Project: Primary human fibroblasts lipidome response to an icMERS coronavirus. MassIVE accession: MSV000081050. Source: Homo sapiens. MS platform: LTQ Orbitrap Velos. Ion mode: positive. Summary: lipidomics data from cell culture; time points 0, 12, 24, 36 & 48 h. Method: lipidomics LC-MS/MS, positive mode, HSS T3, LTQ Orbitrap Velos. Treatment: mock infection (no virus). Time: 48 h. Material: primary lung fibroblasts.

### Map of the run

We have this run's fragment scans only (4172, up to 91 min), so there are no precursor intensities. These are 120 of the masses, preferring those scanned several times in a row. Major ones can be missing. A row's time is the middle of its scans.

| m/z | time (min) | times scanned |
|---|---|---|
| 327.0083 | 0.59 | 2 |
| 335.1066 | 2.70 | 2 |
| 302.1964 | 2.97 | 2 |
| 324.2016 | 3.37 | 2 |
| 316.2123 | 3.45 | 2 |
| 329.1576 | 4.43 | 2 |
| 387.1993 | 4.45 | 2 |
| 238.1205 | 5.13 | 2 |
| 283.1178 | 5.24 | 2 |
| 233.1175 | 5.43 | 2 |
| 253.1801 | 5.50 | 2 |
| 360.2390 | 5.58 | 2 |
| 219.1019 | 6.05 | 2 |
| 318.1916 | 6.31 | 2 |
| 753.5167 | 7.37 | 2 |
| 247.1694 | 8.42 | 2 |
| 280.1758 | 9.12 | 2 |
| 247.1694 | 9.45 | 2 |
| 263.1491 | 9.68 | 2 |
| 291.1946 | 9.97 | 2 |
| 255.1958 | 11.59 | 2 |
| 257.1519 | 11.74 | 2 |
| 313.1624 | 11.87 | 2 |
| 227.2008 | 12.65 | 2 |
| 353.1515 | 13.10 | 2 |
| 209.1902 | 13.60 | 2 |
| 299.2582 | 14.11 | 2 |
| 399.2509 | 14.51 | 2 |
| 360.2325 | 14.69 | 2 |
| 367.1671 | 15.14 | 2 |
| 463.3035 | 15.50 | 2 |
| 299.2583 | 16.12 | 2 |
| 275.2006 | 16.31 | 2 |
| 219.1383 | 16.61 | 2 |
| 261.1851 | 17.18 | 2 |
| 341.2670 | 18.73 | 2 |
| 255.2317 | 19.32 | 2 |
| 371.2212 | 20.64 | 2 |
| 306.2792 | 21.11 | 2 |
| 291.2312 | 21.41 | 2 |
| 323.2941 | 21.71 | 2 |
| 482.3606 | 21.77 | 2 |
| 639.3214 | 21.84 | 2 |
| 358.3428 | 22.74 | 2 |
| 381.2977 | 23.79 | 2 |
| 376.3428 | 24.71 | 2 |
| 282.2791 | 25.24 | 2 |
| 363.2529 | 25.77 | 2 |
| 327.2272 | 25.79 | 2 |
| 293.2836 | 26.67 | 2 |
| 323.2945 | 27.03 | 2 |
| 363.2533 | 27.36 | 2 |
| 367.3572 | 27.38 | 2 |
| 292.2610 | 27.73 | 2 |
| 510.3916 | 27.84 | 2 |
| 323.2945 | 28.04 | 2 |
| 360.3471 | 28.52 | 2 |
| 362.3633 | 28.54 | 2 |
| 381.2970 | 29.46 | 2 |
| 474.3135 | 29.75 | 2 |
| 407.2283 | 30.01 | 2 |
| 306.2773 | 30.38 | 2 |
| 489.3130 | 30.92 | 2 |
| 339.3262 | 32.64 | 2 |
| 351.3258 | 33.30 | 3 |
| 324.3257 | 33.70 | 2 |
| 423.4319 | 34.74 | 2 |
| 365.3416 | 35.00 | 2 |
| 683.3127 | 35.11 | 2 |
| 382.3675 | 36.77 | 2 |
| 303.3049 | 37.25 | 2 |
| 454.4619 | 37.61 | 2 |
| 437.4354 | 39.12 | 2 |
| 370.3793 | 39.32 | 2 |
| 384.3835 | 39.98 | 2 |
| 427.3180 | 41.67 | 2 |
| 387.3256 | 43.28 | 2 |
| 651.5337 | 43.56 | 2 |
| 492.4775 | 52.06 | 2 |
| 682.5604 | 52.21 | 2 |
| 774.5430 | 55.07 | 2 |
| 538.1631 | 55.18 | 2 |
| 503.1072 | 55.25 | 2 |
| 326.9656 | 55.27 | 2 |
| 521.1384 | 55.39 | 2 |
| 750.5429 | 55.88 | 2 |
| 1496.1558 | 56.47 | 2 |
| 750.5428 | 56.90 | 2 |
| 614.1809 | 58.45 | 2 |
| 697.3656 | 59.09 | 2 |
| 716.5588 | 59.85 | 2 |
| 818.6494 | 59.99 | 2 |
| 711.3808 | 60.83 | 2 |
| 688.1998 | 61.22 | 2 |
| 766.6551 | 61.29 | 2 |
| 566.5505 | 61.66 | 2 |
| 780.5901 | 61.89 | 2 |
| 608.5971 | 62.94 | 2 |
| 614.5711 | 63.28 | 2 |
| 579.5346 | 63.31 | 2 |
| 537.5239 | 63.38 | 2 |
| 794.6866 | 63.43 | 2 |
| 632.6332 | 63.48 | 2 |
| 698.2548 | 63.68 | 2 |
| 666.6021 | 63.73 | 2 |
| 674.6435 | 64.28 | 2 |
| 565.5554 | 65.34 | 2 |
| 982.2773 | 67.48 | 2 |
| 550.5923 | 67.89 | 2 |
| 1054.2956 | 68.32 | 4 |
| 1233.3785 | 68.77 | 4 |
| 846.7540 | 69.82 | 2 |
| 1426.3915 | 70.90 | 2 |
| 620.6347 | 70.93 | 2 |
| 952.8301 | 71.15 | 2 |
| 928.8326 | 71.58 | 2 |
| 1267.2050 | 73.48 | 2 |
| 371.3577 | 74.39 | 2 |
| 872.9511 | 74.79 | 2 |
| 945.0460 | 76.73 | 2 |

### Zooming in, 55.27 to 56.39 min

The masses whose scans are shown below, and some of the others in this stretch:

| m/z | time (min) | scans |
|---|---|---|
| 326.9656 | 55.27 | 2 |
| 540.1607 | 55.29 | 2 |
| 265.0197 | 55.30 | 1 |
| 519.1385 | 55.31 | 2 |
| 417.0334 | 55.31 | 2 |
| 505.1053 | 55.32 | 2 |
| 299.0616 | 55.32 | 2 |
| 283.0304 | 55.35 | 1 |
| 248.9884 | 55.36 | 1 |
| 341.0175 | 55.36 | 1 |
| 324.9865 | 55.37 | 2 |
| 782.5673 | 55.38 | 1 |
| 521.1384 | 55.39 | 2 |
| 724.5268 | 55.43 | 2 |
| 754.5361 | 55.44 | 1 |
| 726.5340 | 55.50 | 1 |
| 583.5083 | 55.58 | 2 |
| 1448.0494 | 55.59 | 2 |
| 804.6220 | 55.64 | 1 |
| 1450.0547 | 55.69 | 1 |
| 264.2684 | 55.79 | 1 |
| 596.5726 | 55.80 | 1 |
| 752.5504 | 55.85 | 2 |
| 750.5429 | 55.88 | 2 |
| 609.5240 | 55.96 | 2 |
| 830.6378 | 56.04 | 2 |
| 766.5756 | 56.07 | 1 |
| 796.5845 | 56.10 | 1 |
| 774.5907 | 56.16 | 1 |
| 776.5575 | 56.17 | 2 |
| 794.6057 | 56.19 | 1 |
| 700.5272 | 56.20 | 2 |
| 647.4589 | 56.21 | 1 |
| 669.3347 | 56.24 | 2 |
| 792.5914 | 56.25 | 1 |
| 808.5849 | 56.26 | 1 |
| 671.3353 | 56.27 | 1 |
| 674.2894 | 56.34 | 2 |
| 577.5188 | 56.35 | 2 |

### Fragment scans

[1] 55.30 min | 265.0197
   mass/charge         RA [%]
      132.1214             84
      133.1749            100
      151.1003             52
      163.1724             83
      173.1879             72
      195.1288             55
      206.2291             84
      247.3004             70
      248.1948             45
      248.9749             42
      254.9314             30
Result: Reads as inorganic or metal-containing ion. This scan alone may not settle the call. (p = 0.78)

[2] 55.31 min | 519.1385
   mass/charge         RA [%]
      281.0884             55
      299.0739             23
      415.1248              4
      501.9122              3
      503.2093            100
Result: Reads as siloxane background ion. This scan alone may not settle the call. (p = 0.93)

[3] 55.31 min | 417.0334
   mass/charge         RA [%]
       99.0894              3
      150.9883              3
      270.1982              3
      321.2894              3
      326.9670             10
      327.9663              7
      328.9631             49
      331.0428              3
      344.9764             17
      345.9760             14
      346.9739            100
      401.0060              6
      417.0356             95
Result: Reads as inorganic or metal-containing ion. (p = 0.80)

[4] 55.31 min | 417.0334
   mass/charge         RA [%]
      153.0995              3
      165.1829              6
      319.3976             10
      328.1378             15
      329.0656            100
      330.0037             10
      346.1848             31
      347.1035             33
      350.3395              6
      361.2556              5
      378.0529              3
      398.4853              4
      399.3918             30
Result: Reads as inorganic or metal-containing ion. This scan alone may not settle the call. (p = 0.78)

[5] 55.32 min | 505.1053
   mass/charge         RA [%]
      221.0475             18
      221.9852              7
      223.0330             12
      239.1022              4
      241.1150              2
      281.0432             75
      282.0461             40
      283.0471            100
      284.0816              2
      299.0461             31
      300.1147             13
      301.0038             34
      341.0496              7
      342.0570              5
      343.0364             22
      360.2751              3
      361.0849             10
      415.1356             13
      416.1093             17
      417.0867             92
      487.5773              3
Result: Reads as siloxane background ion. This scan alone may not settle the call. (p = 0.93)

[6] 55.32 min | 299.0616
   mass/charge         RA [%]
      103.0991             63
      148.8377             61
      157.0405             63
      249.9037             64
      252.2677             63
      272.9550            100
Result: Best ion formula, uncertain: C12H16N2O3PS+. This scan alone may not settle the call.

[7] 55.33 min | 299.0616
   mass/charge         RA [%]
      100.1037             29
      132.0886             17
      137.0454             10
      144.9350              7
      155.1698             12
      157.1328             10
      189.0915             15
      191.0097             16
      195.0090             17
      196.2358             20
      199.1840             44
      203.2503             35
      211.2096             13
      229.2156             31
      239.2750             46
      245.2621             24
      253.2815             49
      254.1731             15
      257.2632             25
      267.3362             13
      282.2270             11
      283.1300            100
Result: Best ion formula, uncertain: C12H16N2O3PS+. This scan alone may not settle the call. Some main peaks are unassigned, so the spectrum may be mixed.

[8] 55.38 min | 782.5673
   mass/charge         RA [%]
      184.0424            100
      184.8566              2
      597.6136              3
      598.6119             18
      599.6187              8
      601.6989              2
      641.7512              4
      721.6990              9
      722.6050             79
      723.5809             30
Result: Best ion formula, uncertain: C44H81NO8P+. This scan alone may not settle the call.

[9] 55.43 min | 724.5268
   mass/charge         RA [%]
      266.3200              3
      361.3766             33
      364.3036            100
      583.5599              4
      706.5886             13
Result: The ion is C41H75NO7P+. This scan alone may not settle the call.

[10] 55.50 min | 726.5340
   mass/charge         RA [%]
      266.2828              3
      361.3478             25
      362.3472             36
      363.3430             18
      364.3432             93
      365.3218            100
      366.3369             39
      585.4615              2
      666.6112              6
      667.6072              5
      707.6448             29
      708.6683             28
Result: The ion is C41H75NO7P+. The selected precursor is its M+2 isotope peak.

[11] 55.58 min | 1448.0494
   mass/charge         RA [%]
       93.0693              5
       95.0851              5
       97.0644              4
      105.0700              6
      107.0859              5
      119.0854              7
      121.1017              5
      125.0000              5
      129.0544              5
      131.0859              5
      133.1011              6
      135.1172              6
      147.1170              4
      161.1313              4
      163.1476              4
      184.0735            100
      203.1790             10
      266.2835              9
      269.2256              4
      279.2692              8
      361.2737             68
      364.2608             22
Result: Tentatively the lipid PE O-36:5 (C41H74NO7P, [2M+H]+). Another ion of the same compound would help confirm this. (p = 0.50).
Peak formulas, by exact mass: 93.0693 C7H9+ | 95.0851 C7H11+ | 105.0700 C8H9+ | 107.0859 C8H11+ | 119.0854 C9H11+ | 121.1017 C9H13+ | 125.0000 C2H6O4P+ | 129.0544 C6H9O3+ | 131.0859 C10H11+ | 133.1011 C10H13+ | 135.1172 C10H15+ | 184.0735 C5H15NO4P+ | 203.1790 C15H23+ | 266.2835 C18H36N+ | 279.2692 C19H35O+ | 361.2737 C23H37O3+ | 364.2608 C18H39NO4P+

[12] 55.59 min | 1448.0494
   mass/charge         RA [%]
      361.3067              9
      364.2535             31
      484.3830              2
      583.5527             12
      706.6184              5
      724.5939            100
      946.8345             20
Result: The ion is C82H149N2O14P2+. Another ion of the same compound would help confirm this. Some main peaks are unassigned, so the spectrum may be mixed.

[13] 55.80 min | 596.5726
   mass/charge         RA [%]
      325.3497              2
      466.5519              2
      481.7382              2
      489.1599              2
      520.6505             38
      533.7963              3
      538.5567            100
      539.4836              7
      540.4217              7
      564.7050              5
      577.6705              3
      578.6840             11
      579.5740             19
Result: Reads as inorganic or metal-containing ion. (p = 0.65)

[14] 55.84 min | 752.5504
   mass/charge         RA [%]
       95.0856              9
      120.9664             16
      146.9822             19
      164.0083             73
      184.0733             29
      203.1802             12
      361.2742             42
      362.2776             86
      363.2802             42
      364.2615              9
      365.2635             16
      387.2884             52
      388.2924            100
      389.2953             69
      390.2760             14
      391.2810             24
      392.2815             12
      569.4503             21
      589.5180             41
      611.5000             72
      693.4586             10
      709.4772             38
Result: Best ion formula, uncertain: C43H77NO7P+. (p = 0.89) Likely class: Glycerophospholipids. The selected precursor is its M+2 isotope peak.

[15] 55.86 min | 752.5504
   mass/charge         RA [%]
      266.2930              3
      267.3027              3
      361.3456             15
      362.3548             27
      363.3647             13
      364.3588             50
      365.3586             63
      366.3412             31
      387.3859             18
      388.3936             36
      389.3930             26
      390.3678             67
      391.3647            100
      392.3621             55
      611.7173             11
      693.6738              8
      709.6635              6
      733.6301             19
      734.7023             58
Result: Best ion formula, uncertain: C43H77NO7P+. The selected precursor is its M+2 isotope peak.

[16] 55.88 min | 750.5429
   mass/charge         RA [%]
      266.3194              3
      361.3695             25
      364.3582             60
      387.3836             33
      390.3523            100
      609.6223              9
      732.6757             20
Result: The ion is C43H77NO7P+. This scan alone may not settle the call.

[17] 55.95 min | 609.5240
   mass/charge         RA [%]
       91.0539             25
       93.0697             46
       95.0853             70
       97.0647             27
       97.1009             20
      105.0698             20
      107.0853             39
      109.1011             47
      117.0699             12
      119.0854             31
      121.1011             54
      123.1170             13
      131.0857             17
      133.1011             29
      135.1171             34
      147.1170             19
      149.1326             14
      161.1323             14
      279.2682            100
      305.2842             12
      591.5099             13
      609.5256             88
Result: Ranked ion formulas (unconfirmed): C41H69O3+, score 0.90. The first would be C41H68O3 as [M+H]+. Assuming C41H69O3+: peaks explained: 305.2842 C21H37O+, 279.2682 C19H35O+, 161.1323 C12H17+, 149.1326 C11H17+, 147.1170 C11H15+, 135.1171 C10H15+, 133.1011 C10H13+, 131.0857 C10H11+, 123.1170 C9H15+, 121.1011 C9H13+, 119.0854 C9H11+, 117.0699 C9H9+, 109.1011 C8H13+, 107.0853 C8H11+, 105.0698 C8H9+, 97.1009 C7H13+, 97.0647 C6H9O+, 95.0853 C7H11+, 93.0697 C7H9+, 91.0539 C7H7+. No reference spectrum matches.

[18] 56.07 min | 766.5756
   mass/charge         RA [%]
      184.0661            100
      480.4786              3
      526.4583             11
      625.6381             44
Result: Best ion formula, uncertain: C44H81NO7P+.

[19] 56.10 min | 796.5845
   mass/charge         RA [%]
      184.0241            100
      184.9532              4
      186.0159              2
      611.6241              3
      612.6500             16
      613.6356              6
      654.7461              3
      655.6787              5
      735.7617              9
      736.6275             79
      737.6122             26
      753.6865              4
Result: Best ion formula, uncertain: C45H83NO8P+. This scan alone may not settle the call.

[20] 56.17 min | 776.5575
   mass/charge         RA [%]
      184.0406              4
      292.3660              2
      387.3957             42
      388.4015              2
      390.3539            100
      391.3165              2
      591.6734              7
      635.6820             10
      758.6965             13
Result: The ion is C45H79NO7P+. This scan alone may not settle the call.

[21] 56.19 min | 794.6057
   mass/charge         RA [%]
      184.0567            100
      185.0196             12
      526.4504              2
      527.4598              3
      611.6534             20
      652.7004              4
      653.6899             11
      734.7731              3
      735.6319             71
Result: Best ion formula, uncertain: C46H85NO7P+.

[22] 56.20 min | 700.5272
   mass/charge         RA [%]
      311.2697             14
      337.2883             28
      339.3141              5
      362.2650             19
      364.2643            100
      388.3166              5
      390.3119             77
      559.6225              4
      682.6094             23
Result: The ion is C39H75NO7P+. (p = 0.97). Likely class: Glycerophospholipids. This scan alone may not settle the call.
Peak formulas, by exact mass: 364.2643 C25H34NO+ | 390.3119 C21H45NO3P+

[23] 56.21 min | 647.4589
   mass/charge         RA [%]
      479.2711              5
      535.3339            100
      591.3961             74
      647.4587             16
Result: Likely Irgafos 168, CC(C)(C)c1ccc(OP(Oc2ccc(C(C)(C)C)cc2C(C)(C)C)Oc2ccc(C(C)(C)C)cc2C(C)(C)C)c(C(C)(C)C)c1 or a close isomer (C42H63O3P, [M+H]+). (p = 0.72). Likely class: Benzene and substituted derivatives.
Chance of each structure for C42H63O3P [M+H]+: Irgafos 168, CC(C)(C)c1ccc(OP(Oc2ccc(C(C)(C)C)cc2C(C)(C)C)Oc2ccc(C(C)(C)C)cc2C(C)(C)C)c(C(C)(C)C)c1 0.41 | something else 0.59
Peak formulas, by exact mass: 479.2711 C30H40O3P+ | 535.3339 C34H48O3P+ | 591.3961 C38H56O3P+ | 647.4587 precursor

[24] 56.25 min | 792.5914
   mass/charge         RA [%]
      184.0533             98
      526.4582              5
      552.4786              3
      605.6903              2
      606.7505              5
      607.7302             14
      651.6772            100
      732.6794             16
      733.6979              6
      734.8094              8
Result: Best ion formula, uncertain: C46H83NO7P+. This scan alone may not settle the call. Some main peaks are unassigned, so the spectrum may be mixed.

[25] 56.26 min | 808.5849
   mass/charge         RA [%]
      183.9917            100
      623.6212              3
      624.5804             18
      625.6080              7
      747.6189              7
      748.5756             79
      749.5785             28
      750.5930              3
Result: Best ion formula, uncertain: C46H83NO8P+. This scan alone may not settle the call. (p = 0.69).
Peak formulas, by exact mass: 183.9917 C7H5O4P+•

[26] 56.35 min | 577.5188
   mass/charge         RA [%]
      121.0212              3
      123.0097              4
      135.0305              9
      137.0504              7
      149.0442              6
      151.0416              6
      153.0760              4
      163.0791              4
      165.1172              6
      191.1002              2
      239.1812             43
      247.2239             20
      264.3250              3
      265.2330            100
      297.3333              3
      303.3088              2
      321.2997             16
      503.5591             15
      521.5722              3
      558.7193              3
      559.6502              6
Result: Best ion formula, uncertain: C37H69O4+. This scan alone may not settle the call. Some main peaks are unassigned, so the spectrum may be mixed.

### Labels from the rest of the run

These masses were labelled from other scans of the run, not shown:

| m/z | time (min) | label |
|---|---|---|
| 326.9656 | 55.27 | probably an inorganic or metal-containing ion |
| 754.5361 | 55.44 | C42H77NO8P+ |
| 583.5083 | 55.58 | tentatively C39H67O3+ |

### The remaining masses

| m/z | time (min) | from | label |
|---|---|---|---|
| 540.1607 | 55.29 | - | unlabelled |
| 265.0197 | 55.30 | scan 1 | probably an inorganic or metal-containing ion |
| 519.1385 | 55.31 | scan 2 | probably a siloxane background ion |
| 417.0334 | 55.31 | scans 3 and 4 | probably an inorganic or metal-containing ion |
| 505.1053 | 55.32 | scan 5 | probably a siloxane background ion |
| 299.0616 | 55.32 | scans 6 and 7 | tentatively C12H16N2O3PS+ |
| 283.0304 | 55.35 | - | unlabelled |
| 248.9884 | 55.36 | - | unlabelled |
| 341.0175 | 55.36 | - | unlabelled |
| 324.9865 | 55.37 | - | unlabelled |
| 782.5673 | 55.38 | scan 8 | tentatively C44H81NO8P+ |
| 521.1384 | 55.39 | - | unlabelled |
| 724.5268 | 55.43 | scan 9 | probably C41H75NO7P+ |
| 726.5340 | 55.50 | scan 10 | perhaps an isotope peak of C41H75NO7P+ |
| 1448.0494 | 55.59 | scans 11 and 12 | tentatively PE O-36:5, C41H74NO7P [2M+H]+ |
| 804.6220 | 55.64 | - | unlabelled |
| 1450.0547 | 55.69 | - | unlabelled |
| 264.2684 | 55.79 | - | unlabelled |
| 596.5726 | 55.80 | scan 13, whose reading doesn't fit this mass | unlabelled |
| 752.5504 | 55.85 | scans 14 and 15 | perhaps an isotope peak of C43H77NO7P+ |
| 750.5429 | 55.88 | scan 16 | probably C43H77NO7P+ |
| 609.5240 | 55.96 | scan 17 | unlabelled |
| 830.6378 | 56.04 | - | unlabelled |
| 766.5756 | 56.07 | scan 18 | tentatively C44H81NO7P+ |
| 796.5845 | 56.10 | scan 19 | tentatively C45H83NO8P+ |
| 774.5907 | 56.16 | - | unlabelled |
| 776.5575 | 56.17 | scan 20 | probably C45H79NO7P+ |
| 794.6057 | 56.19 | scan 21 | tentatively C46H85NO7P+ |
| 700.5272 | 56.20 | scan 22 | probably C39H75NO7P+ |
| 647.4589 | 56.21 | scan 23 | likely Irgafos 168 or an isomer, C42H63O3P [M+H]+, usually a lab contaminant |
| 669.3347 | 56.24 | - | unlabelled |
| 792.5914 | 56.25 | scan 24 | tentatively C46H83NO7P+ (the spectrum may be mixed) |
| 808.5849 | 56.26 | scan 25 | tentatively C46H83NO8P+ |
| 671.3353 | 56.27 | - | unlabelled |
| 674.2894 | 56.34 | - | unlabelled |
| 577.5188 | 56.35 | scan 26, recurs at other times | tentatively C37H69O4+ (the spectrum may be mixed) (perhaps background, or a peak's tail) |